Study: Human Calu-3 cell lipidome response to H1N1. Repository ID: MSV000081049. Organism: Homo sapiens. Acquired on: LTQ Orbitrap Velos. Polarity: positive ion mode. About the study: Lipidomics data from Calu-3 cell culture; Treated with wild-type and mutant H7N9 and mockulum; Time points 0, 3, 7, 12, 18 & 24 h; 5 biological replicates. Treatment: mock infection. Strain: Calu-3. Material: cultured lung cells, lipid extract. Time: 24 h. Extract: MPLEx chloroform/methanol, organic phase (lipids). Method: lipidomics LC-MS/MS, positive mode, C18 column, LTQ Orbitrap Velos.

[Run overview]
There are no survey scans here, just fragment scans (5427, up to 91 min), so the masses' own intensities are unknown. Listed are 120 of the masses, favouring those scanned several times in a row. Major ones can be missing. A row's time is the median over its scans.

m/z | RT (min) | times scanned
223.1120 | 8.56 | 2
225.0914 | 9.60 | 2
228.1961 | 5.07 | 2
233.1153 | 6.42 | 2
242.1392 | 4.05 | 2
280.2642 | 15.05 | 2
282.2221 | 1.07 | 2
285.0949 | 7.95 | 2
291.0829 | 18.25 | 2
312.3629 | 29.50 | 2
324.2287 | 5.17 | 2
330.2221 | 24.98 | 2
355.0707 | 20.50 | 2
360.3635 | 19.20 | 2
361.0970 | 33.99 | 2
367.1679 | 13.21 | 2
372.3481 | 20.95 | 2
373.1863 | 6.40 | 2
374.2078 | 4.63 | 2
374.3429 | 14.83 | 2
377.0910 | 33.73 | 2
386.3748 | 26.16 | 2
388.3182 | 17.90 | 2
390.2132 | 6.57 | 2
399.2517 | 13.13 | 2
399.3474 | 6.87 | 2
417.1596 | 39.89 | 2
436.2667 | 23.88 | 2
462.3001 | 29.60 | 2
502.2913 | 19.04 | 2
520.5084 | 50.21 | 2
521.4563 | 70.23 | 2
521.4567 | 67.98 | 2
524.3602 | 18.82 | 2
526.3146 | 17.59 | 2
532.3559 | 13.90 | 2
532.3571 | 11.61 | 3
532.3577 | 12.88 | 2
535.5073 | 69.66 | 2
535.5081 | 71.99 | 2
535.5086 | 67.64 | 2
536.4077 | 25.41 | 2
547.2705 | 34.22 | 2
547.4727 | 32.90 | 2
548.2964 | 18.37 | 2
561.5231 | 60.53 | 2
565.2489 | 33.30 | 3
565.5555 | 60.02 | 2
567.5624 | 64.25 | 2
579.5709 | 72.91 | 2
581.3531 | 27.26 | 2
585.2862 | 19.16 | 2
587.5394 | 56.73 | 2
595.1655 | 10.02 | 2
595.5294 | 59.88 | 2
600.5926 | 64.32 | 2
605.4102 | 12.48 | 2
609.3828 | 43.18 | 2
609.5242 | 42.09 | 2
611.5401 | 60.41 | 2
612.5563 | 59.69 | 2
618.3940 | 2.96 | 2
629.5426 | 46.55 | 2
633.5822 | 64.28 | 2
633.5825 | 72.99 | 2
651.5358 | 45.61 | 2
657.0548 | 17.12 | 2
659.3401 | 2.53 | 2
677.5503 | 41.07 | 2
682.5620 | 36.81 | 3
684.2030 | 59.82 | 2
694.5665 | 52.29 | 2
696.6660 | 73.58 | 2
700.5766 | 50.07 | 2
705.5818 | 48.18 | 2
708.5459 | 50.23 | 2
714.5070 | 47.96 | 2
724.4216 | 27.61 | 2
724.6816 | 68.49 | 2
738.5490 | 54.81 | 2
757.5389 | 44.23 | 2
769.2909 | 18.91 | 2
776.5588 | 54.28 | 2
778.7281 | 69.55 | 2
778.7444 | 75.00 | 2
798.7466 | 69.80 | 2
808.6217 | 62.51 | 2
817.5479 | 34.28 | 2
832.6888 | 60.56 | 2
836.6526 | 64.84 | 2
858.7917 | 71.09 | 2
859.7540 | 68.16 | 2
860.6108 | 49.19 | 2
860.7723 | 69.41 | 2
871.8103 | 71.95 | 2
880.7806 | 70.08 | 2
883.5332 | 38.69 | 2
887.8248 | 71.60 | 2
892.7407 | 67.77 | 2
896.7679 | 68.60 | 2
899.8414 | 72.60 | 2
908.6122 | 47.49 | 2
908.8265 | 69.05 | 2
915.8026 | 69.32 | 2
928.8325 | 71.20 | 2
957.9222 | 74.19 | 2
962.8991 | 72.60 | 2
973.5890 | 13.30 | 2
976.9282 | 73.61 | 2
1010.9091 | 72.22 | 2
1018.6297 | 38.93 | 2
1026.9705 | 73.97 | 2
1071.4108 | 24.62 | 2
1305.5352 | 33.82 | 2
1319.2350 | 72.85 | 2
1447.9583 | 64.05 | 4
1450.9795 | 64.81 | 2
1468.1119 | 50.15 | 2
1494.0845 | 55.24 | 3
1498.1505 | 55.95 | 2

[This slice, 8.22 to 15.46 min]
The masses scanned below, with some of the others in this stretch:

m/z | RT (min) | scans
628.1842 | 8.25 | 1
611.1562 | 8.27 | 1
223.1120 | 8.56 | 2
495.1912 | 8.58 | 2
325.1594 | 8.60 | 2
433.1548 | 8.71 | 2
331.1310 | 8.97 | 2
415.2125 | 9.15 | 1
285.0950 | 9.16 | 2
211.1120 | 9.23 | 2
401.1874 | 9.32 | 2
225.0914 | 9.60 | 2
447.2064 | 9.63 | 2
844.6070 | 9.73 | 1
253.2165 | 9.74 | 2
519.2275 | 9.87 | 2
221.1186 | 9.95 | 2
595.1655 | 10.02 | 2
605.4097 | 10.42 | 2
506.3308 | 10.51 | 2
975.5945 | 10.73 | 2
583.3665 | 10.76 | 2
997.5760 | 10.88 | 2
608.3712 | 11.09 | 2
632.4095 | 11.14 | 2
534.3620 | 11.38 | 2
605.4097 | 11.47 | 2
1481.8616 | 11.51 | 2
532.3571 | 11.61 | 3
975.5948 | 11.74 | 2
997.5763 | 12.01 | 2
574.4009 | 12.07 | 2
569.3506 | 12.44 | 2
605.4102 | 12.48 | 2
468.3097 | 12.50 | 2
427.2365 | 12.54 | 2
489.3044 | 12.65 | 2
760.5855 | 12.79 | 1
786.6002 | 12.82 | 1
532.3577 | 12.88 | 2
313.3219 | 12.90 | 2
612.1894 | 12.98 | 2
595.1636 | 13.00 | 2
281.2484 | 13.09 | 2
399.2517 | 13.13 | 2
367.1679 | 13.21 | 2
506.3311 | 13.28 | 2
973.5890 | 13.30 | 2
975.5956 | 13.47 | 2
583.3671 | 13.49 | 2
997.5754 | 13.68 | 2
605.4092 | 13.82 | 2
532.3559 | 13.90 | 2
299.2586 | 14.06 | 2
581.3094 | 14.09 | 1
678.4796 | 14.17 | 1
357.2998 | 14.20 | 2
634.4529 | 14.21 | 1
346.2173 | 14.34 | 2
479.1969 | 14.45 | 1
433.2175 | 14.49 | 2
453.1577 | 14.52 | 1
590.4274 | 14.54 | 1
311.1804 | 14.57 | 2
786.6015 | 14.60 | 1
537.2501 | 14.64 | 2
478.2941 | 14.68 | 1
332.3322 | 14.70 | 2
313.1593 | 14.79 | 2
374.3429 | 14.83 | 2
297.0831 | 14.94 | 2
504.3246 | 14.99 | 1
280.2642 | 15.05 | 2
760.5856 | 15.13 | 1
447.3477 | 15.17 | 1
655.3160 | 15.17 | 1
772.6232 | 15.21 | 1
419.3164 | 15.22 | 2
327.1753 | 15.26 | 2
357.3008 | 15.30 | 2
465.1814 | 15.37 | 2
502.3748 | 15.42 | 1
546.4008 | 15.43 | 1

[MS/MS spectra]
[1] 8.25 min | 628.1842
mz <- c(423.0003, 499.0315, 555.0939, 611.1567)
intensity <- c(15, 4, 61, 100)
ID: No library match. Tentative formulas, best first: C22H34N3O18+ 0.77; C34H30NO11+ 0.18. If C22H34N3O18+: peaks explained: 611.1567 C22H31N2O18+, 555.0939 C18H23N2O18+, 499.0315 C14H15N2O18+, 423.0003 C8H11N2O18+. Neutral losses: NH3 to 611.1567.

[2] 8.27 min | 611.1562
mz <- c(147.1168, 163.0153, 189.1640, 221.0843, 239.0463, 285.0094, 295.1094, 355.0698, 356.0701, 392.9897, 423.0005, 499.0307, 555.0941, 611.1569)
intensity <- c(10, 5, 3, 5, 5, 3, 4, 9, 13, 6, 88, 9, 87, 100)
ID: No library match. Formula: undetermined. Neutral losses: C4H8 to 555.0941. By mass alone: 147.1168 C11H15+.

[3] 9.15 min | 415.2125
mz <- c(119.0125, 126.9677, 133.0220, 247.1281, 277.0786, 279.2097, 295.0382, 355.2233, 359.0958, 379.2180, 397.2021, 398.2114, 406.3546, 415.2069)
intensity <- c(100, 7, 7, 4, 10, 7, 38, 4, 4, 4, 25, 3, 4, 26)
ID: Best ion formula, uncertain: C24H31O6+. (p = 0.66).
Peak formulas, by exact mass: 415.2069 precursor | 397.2021 C24H29O5+ | 279.2097 C21H27+

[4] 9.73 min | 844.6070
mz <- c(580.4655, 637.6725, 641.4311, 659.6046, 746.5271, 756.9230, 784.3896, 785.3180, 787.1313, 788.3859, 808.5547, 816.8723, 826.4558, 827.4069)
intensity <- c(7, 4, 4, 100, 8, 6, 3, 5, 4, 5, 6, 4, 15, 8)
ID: Likely formula C46H86NO10P ([M+H]+, ion C46H87NO10P+). (p = 0.74)

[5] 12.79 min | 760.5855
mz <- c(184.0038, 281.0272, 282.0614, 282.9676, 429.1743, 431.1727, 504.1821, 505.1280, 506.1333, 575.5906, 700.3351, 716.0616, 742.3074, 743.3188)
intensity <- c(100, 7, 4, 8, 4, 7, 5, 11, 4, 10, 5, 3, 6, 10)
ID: Best ion formula, uncertain: C42H83NO8P+.

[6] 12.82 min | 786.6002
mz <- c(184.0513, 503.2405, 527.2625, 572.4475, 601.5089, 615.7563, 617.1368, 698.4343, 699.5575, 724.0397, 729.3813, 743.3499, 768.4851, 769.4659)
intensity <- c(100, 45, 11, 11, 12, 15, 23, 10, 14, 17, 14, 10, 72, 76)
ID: Best ion formula, uncertain: C44H85NO8P+.

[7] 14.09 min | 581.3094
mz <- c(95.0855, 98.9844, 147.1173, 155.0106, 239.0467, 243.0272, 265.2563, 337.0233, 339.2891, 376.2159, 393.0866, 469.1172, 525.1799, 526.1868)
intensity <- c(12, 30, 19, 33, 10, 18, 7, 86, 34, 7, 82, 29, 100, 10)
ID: The ion is C27H50O11P+. A better scan would help confirm this. Some main peaks are unassigned, so the spectrum may be mixed.

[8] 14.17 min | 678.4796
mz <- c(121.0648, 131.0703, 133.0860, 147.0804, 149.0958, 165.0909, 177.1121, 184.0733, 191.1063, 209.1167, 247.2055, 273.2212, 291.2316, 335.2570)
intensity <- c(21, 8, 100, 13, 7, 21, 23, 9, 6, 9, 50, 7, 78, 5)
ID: Tentatively CCCCCCCCCc1ccc(OCCOCCOCCOCCOCCOCCOCCOCCOCCOCCO)cc1 or a related isomer (C35H64O11, [M+NH4]+). (p = 0.53).
Peak formulas, by exact mass: 335.2570 C21H35O3+ | 291.2316 C19H31O2+ | 273.2212 C19H29O+ | 247.2055 C17H27O+ | 209.1167 C12H17O3+ | 191.1063 C12H15O2+ | 177.1121 C8H17O4+ | 165.0909 C10H13O2+ | 149.0958 C10H13O+ | 147.0804 C10H11O+ | 133.0860 C6H13O3+ | 131.0703 C6H11O3+ | 121.0648 C8H9O+
Chance of each structure for C35H64O11 [M+NH4]+: CCCCCCCCCc1ccc(OCCOCCOCCOCCOCCOCCOCCOCCOCCOCCO)cc1, p=27% | CC(C)CC(C)CC(C)c1ccc(OCCOCCOCCOCCOCCOCCOCCOCCOCCOCCO)cc1, p=6% | CCC(C)CCC(CC)c1ccc(OCCOCCOCCOCCOCCOCCOCCOCCOCCOCCO)cc1, p=6% | CCCCCCC(C)(C)c1ccc(OCCOCCOCCOCCOCCOCCOCCOCCOCCOCCO)cc1, p=4% | CC(C)CCCCCCc1ccc(OCCOCCOCCOCCOCCOCCOCCOCCOCCOCCO)cc1, p=3% | other, p=54%

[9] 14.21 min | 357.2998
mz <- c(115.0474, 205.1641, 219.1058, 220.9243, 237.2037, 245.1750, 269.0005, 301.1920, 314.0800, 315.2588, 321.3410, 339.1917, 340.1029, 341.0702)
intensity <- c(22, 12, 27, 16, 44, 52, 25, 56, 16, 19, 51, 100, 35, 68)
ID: Best ion formula, uncertain: C21H41O4+. Some main peaks are unassigned, so the spectrum may be mixed.

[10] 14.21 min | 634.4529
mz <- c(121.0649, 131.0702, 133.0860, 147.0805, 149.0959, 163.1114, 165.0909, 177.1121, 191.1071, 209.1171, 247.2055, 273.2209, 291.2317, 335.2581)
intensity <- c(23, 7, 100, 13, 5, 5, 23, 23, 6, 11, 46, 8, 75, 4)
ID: Tentatively Nonoxynol-9, CCCCCCCCCc1ccc(OCCOCCOCCOCCOCCOCCOCCOCCOCCO)cc1 (C33H60O10, [M+NH4]+). (p = 0.52). Likely class: Phenol ethers.
Peak formulas, by exact mass: 335.2581 C21H35O3+ | 291.2317 C19H31O2+ | 273.2209 C19H29O+ | 247.2055 C17H27O+ | 209.1171 C12H17O3+ | 191.1071 C12H15O2+ | 177.1121 C8H17O4+ | 165.0909 C10H13O2+ | 163.1114 C11H15O+ | 149.0959 C10H13O+ | 147.0805 C10H11O+ | 133.0860 C6H13O3+ | 131.0702 C6H11O3+ | 121.0649 C8H9O+
Chance of each structure for C33H60O10 [M+NH4]+: Nonoxynol-9, CCCCCCCCCc1ccc(OCCOCCOCCOCCOCCOCCOCCOCCOCCO)cc1, p=52% | CCC(C)CCC(CC)c1ccc(OCCOCCOCCOCCOCCOCCOCCOCCOCCO)cc1, p=7% | CCC(C)CC(C)(CC)c1ccc(OCCOCCOCCOCCOCCOCCOCCOCCOCCO)cc1, p=6% | CCCCCCC(C)(C)c1ccc(OCCOCCOCCOCCOCCOCCOCCOCCOCCO)cc1, p=5% | other, p=30%

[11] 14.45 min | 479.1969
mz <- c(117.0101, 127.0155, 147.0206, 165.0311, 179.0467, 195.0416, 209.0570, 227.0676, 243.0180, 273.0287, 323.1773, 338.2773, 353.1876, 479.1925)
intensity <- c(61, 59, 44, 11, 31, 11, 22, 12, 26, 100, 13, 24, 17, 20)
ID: Likely formula C21H36O8P2 ([M+H]+, ion C21H37O8P2+). (p = 0.81).
Peak formulas, by exact mass: 479.1925 precursor | 353.1876 C19H30O4P+ | 323.1773 C18H28O3P+ | 273.0287 C7H15O7P2+ | 243.0180 C6H13O6P2+ | 209.0570 C7H14O5P+ | 195.0416 C6H12O5P+ | 179.0467 C6H12O4P+ | 165.0311 C5H10O4P+ | 147.0206 C5H8O3P+ | 127.0155 C2H8O4P+
Chance of each structure for C21H36O8P2 [M+H]+: COP(=O)(OC)OCC1(CO)COP(Oc2ccc(C(C)(C)C)cc2C(C)(C)C)OC1 (in silico), p=13% | other, p=87%

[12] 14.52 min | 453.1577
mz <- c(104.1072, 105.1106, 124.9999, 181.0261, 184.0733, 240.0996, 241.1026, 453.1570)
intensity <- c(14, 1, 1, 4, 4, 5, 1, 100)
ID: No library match. Tentative formulas, best first: C24H26N2O5P+ 0.39. By mass alone: 104.1072 C5H14NO+. Possible markers: 104.1072 (choline).

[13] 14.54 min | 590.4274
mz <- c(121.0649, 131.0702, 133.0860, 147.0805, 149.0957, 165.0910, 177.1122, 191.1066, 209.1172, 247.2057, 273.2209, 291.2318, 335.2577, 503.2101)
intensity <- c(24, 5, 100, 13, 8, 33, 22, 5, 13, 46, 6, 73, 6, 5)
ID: Tentatively CCCCCCCCCc1ccc(OCCOCCOCCOCCOCCOCCOCCOCCO)cc1 or a related isomer (C31H56O9, [M+NH4]+). (p = 0.52).
Peak formulas, by exact mass: 291.2318 C19H31O2+ | 273.2209 C19H29O+ | 247.2057 C17H27O+ | 209.1172 C12H17O3+ | 191.1066 C12H15O2+ | 165.0910 C10H13O2+ | 149.0957 C10H13O+ | 147.0805 C10H11O+ | 131.0702 C6H11O3+ | 121.0649 C8H9O+
Chance of each structure for C31H56O9 [M+NH4]+: CCCCCCCCCc1ccc(OCCOCCOCCOCCOCCOCCOCCOCCO)cc1, p=32% | CCCCCCC(C)(C)c1ccc(OCCOCCOCCOCCOCCOCCOCCOCCO)cc1, p=6% | CCC(C)CCC(CC)c1ccc(OCCOCCOCCOCCOCCOCCOCCOCCO)cc1, p=4% | CCCCC(CCCC)c1ccc(OCCOCCOCCOCCOCCOCCOCCOCCO)cc1, p=4% | CCCCCC(C)(CC)c1ccc(OCCOCCOCCOCCOCCOCCOCCOCCO)cc1, p=3% | other, p=51%

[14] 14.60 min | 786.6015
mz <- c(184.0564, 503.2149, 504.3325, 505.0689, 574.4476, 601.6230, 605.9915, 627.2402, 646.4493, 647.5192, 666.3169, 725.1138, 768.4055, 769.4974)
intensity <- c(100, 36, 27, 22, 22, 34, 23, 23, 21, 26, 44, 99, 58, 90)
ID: Best ion formula, uncertain: C44H85NO8P+.

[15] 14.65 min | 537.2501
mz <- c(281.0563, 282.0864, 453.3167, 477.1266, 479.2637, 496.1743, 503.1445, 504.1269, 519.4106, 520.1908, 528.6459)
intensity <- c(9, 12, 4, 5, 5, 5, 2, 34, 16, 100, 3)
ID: Reads as siloxane background ion. A better scan would help confirm this. (p = 0.93)

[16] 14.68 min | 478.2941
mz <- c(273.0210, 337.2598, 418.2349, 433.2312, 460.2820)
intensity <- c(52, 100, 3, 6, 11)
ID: Best ion formula, uncertain: C23H45NO7P+. A better scan would help confirm this.

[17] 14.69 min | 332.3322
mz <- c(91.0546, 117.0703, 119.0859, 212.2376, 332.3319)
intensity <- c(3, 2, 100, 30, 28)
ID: Likely dodecyl-[(4-ethylphenyl)methyl]-dimethylazanium, CCCCCCCCCCCC[N+](C)(C)Cc1ccc(CC)cc1 or a close isomer (C23H42N, [M]+). (p = 0.72).
Peak formulas, by exact mass: 332.3319 precursor | 212.2376 C14H30N+ | 119.0859 C9H11+

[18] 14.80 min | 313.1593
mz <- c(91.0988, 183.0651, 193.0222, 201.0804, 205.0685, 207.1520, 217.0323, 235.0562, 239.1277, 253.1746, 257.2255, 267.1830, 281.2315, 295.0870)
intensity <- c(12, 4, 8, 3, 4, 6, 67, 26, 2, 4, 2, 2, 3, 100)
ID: The ion is C23H21O+. A better scan would help confirm this. Some main peaks are unassigned, so the spectrum may be mixed.

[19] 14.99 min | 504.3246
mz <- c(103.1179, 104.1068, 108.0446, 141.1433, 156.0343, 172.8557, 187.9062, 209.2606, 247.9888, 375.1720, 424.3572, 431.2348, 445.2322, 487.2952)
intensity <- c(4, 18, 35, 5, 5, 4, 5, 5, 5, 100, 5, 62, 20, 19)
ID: Best ion formula, uncertain: C29H47NO4P+. (p = 0.59).
Peak formulas, by exact mass: 487.2952 C29H44O4P+ | 431.2348 C25H36O4P+ | 424.3572 C29H46NO+ | 375.1720 C21H28O4P+

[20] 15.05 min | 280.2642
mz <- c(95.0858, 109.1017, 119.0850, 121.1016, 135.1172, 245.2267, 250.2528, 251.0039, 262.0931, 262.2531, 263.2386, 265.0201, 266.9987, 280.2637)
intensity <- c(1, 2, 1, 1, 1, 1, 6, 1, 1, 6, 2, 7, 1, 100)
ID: The ion is C18H34NO+. (p = 0.95).
Peak formulas, by exact mass: 280.2637 precursor | 263.2386 C18H31O+ | 262.2531 C18H32N+ | 250.2528 C17H32N+ | 245.2267 C18H29+ | 135.1172 C10H15+ | 121.1016 C9H13+ | 119.0850 C9H11+ | 109.1017 C8H13+ | 95.0858 C7H11+

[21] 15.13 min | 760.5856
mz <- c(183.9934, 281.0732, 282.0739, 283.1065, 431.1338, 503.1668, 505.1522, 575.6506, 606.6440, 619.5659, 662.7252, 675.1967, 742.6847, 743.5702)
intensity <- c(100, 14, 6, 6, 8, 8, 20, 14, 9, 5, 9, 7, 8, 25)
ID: Best ion formula, uncertain: C42H83NO8P+.

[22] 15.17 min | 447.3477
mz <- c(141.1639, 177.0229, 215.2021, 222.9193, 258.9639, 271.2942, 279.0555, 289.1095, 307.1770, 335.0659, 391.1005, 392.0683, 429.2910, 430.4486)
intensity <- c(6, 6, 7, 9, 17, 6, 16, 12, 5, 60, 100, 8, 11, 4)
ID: Best ion formula, uncertain: C28H47O4+.

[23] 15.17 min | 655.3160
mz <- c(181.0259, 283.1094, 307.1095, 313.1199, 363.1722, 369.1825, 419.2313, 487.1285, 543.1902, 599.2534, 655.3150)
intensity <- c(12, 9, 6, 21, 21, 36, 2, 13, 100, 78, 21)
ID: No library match. Tentative formulas, best first: C40H44N2NaO5+ 0.36. Neutral losses: C4H8 to 599.2534.

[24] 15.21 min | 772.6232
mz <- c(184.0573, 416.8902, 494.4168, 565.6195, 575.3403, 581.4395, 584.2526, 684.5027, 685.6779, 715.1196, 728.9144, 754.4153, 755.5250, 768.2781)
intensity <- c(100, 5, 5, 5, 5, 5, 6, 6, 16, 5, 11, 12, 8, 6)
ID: Best ion formula, uncertain: C44H87NO7P+.

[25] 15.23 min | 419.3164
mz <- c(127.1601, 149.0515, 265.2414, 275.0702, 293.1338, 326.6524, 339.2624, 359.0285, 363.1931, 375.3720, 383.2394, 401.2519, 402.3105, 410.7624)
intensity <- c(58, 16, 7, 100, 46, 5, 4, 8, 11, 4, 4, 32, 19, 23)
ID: The ion is C26H43O4+. A better scan would help confirm this. Some main peaks are unassigned, so the spectrum may be mixed.

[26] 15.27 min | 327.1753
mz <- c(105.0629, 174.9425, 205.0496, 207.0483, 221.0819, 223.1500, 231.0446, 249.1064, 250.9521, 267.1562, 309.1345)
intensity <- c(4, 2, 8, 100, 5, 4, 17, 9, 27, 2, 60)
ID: The ion is C24H23O+. A better scan would help confirm this. Some main peaks are unassigned, so the spectrum may be mixed.

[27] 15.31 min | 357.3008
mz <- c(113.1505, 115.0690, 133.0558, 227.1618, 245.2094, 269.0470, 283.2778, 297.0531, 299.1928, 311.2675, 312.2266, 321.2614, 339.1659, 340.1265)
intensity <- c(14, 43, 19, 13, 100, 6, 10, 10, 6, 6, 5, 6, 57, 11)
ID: Best ion formula, uncertain: C21H41O4+. A better scan would help confirm this.

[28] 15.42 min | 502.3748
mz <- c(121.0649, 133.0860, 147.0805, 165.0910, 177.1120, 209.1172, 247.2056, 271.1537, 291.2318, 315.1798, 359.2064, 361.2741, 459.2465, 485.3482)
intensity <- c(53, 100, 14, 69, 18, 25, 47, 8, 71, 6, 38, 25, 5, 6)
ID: Tentatively CCCCCCCCCc1ccc(OCCOCCOCCOCCOCCOCCO)cc1 or a related isomer (C27H48O7, [M+NH4]+). (p = 0.51). Likely class: Benzene and substituted derivatives.
Peak formulas, by exact mass: 485.3482 C27H49O7+ | 359.2064 C18H31O7+ | 315.1798 C16H27O6+ | 271.1537 C14H23O5+ | 247.2056 C17H27O+ | 209.1172 C12H17O3+ | 165.0910 C10H13O2+ | 147.0805 C10H11O+ | 121.0649 C8H9O+
Chance of each structure for C27H48O7 [M+NH4]+: CCCCCCCCCc1ccc(OCCOCCOCCOCCOCCOCCO)cc1, p=27% | CCCCCCC(C)(C)c1ccc(OCCOCCOCCOCCOCCOCCO)cc1, p=27% | CCC(C)CCC(CC)c1ccc(OCCOCCOCCOCCOCCOCCO)cc1, p=4% | other, p=42%

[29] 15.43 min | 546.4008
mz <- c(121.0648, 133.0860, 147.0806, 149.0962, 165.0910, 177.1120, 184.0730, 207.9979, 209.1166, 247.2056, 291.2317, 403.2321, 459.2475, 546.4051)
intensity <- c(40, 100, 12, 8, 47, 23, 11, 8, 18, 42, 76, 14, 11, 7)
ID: Tentatively CCCCCCCCCc1ccc(OCCOCCOCCOCCOCCOCCOCCO)cc1 or a related isomer (C29H52O8, [M+NH4]+). (p = 0.51).
Peak formulas, by exact mass: 546.4051 precursor | 403.2321 C20H35O8+ | 291.2317 C19H31O2+ | 247.2056 C17H27O+ | 209.1166 C12H17O3+ | 165.0910 C10H13O2+ | 149.0962 C10H13O+ | 147.0806 C10H11O+ | 121.0648 C8H9O+
Chance of each structure for C29H52O8 [M+NH4]+: CCCCCCCCCc1ccc(OCCOCCOCCOCCOCCOCCOCCO)cc1, p=18% | CCCCCCC(C)(C)c1ccc(OCCOCCOCCOCCOCCOCCOCCO)cc1, p=17% | other, p=65%

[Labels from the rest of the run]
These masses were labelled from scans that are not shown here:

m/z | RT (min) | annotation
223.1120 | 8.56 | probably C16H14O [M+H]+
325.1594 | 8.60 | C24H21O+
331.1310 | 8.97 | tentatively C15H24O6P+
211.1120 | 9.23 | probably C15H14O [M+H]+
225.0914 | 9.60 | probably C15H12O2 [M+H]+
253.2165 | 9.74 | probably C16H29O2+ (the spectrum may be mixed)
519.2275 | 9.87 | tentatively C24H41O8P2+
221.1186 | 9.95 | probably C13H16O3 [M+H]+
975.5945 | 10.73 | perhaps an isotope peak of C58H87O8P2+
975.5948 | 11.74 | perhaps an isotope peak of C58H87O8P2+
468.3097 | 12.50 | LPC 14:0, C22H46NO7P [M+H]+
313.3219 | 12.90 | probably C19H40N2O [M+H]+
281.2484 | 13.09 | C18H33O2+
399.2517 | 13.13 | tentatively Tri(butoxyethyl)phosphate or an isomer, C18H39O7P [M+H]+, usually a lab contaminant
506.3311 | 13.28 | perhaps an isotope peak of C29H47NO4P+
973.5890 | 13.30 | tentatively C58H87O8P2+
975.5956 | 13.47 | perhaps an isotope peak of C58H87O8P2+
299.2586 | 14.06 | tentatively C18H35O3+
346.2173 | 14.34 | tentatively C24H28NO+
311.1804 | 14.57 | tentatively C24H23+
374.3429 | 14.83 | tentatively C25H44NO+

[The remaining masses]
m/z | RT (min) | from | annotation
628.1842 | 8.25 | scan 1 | unknown
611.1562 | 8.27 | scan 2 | unknown
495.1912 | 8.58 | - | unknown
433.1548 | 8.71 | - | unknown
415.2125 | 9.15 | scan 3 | tentatively C24H31O6+
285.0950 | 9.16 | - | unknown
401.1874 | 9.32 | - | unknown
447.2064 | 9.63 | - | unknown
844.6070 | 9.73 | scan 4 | probably C46H86NO10P [M+H]+
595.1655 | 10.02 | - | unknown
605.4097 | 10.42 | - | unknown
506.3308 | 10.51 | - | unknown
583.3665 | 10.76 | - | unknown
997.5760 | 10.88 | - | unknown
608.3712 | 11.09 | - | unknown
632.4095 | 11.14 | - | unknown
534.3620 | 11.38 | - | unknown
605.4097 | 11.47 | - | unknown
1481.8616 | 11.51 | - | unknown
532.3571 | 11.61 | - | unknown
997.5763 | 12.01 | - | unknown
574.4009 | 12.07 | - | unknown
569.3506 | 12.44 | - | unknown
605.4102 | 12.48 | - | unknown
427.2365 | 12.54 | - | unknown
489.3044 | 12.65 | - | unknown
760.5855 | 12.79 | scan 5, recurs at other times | tentatively C42H83NO8P+ (perhaps background, or a peak's tail)
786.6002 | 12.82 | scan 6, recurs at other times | tentatively C44H85NO8P+ (perhaps background, or a peak's tail)
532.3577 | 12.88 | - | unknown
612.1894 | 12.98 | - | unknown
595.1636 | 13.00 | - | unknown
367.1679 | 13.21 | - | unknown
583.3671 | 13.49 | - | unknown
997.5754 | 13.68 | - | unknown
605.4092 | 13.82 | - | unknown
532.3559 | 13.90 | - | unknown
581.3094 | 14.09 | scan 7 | probably C27H50O11P+ (the spectrum may be mixed)
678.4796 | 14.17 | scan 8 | tentatively CCCCCCCCCc1ccc(OCCOCCOCCOCCOCCOCCOCCOCCOCCOCCO)cc1 or an isomer, C35H64O11 [M+NH4]+, usually a lab contaminant
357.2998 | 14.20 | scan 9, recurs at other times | tentatively C21H41O4+ (the spectrum may be mixed) (perhaps background, or a peak's tail)
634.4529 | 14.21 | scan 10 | tentatively Nonoxynol-9, C33H60O10 [M+NH4]+, usually a lab contaminant
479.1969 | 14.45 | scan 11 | probably C21H36O8P2 [M+H]+
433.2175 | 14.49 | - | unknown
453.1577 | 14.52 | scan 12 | unknown
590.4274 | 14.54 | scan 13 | tentatively CCCCCCCCCc1ccc(OCCOCCOCCOCCOCCOCCOCCOCCO)cc1 or an isomer, C31H56O9 [M+NH4]+, usually a lab contaminant
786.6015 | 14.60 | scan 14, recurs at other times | tentatively C44H85NO8P+ (perhaps background, or a peak's tail)
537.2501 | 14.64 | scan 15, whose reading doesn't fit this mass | unknown
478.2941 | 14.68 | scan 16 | tentatively C23H45NO7P+
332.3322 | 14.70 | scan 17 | likely dodecyl-[(4-ethylphenyl)methyl]-dimethylazanium or an isomer, C23H42N [M]+, usually a lab contaminant
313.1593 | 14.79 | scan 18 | probably C23H21O+ (the spectrum may be mixed)
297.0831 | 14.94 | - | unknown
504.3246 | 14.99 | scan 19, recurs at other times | tentatively C29H47NO4P+ (perhaps background, or a peak's tail)
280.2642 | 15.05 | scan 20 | C18H34NO+
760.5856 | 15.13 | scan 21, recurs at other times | tentatively C42H83NO8P+ (perhaps background, or a peak's tail)
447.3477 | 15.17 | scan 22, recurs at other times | tentatively C28H47O4+ (perhaps background, or a peak's tail)
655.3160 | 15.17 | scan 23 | unknown
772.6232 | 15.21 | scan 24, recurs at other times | tentatively C44H87NO7P+ (perhaps background, or a peak's tail)
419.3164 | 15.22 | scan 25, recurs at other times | probably C26H43O4+ (the spectrum may be mixed) (perhaps background, or a peak's tail)
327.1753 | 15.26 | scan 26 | probably C24H23O+ (the spectrum may be mixed)
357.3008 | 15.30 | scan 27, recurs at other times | tentatively C21H41O4+ (perhaps background, or a peak's tail)
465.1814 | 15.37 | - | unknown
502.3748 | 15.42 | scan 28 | tentatively CCCCCCCCCc1ccc(OCCOCCOCCOCCOCCOCCO)cc1 or an isomer, C27H48O7 [M+NH4]+, usually a lab contaminant
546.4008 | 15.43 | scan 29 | tentatively CCCCCCCCCc1ccc(OCCOCCOCCOCCOCCOCCOCCO)cc1 or an isomer, C29H52O8 [M+NH4]+, usually a lab contaminant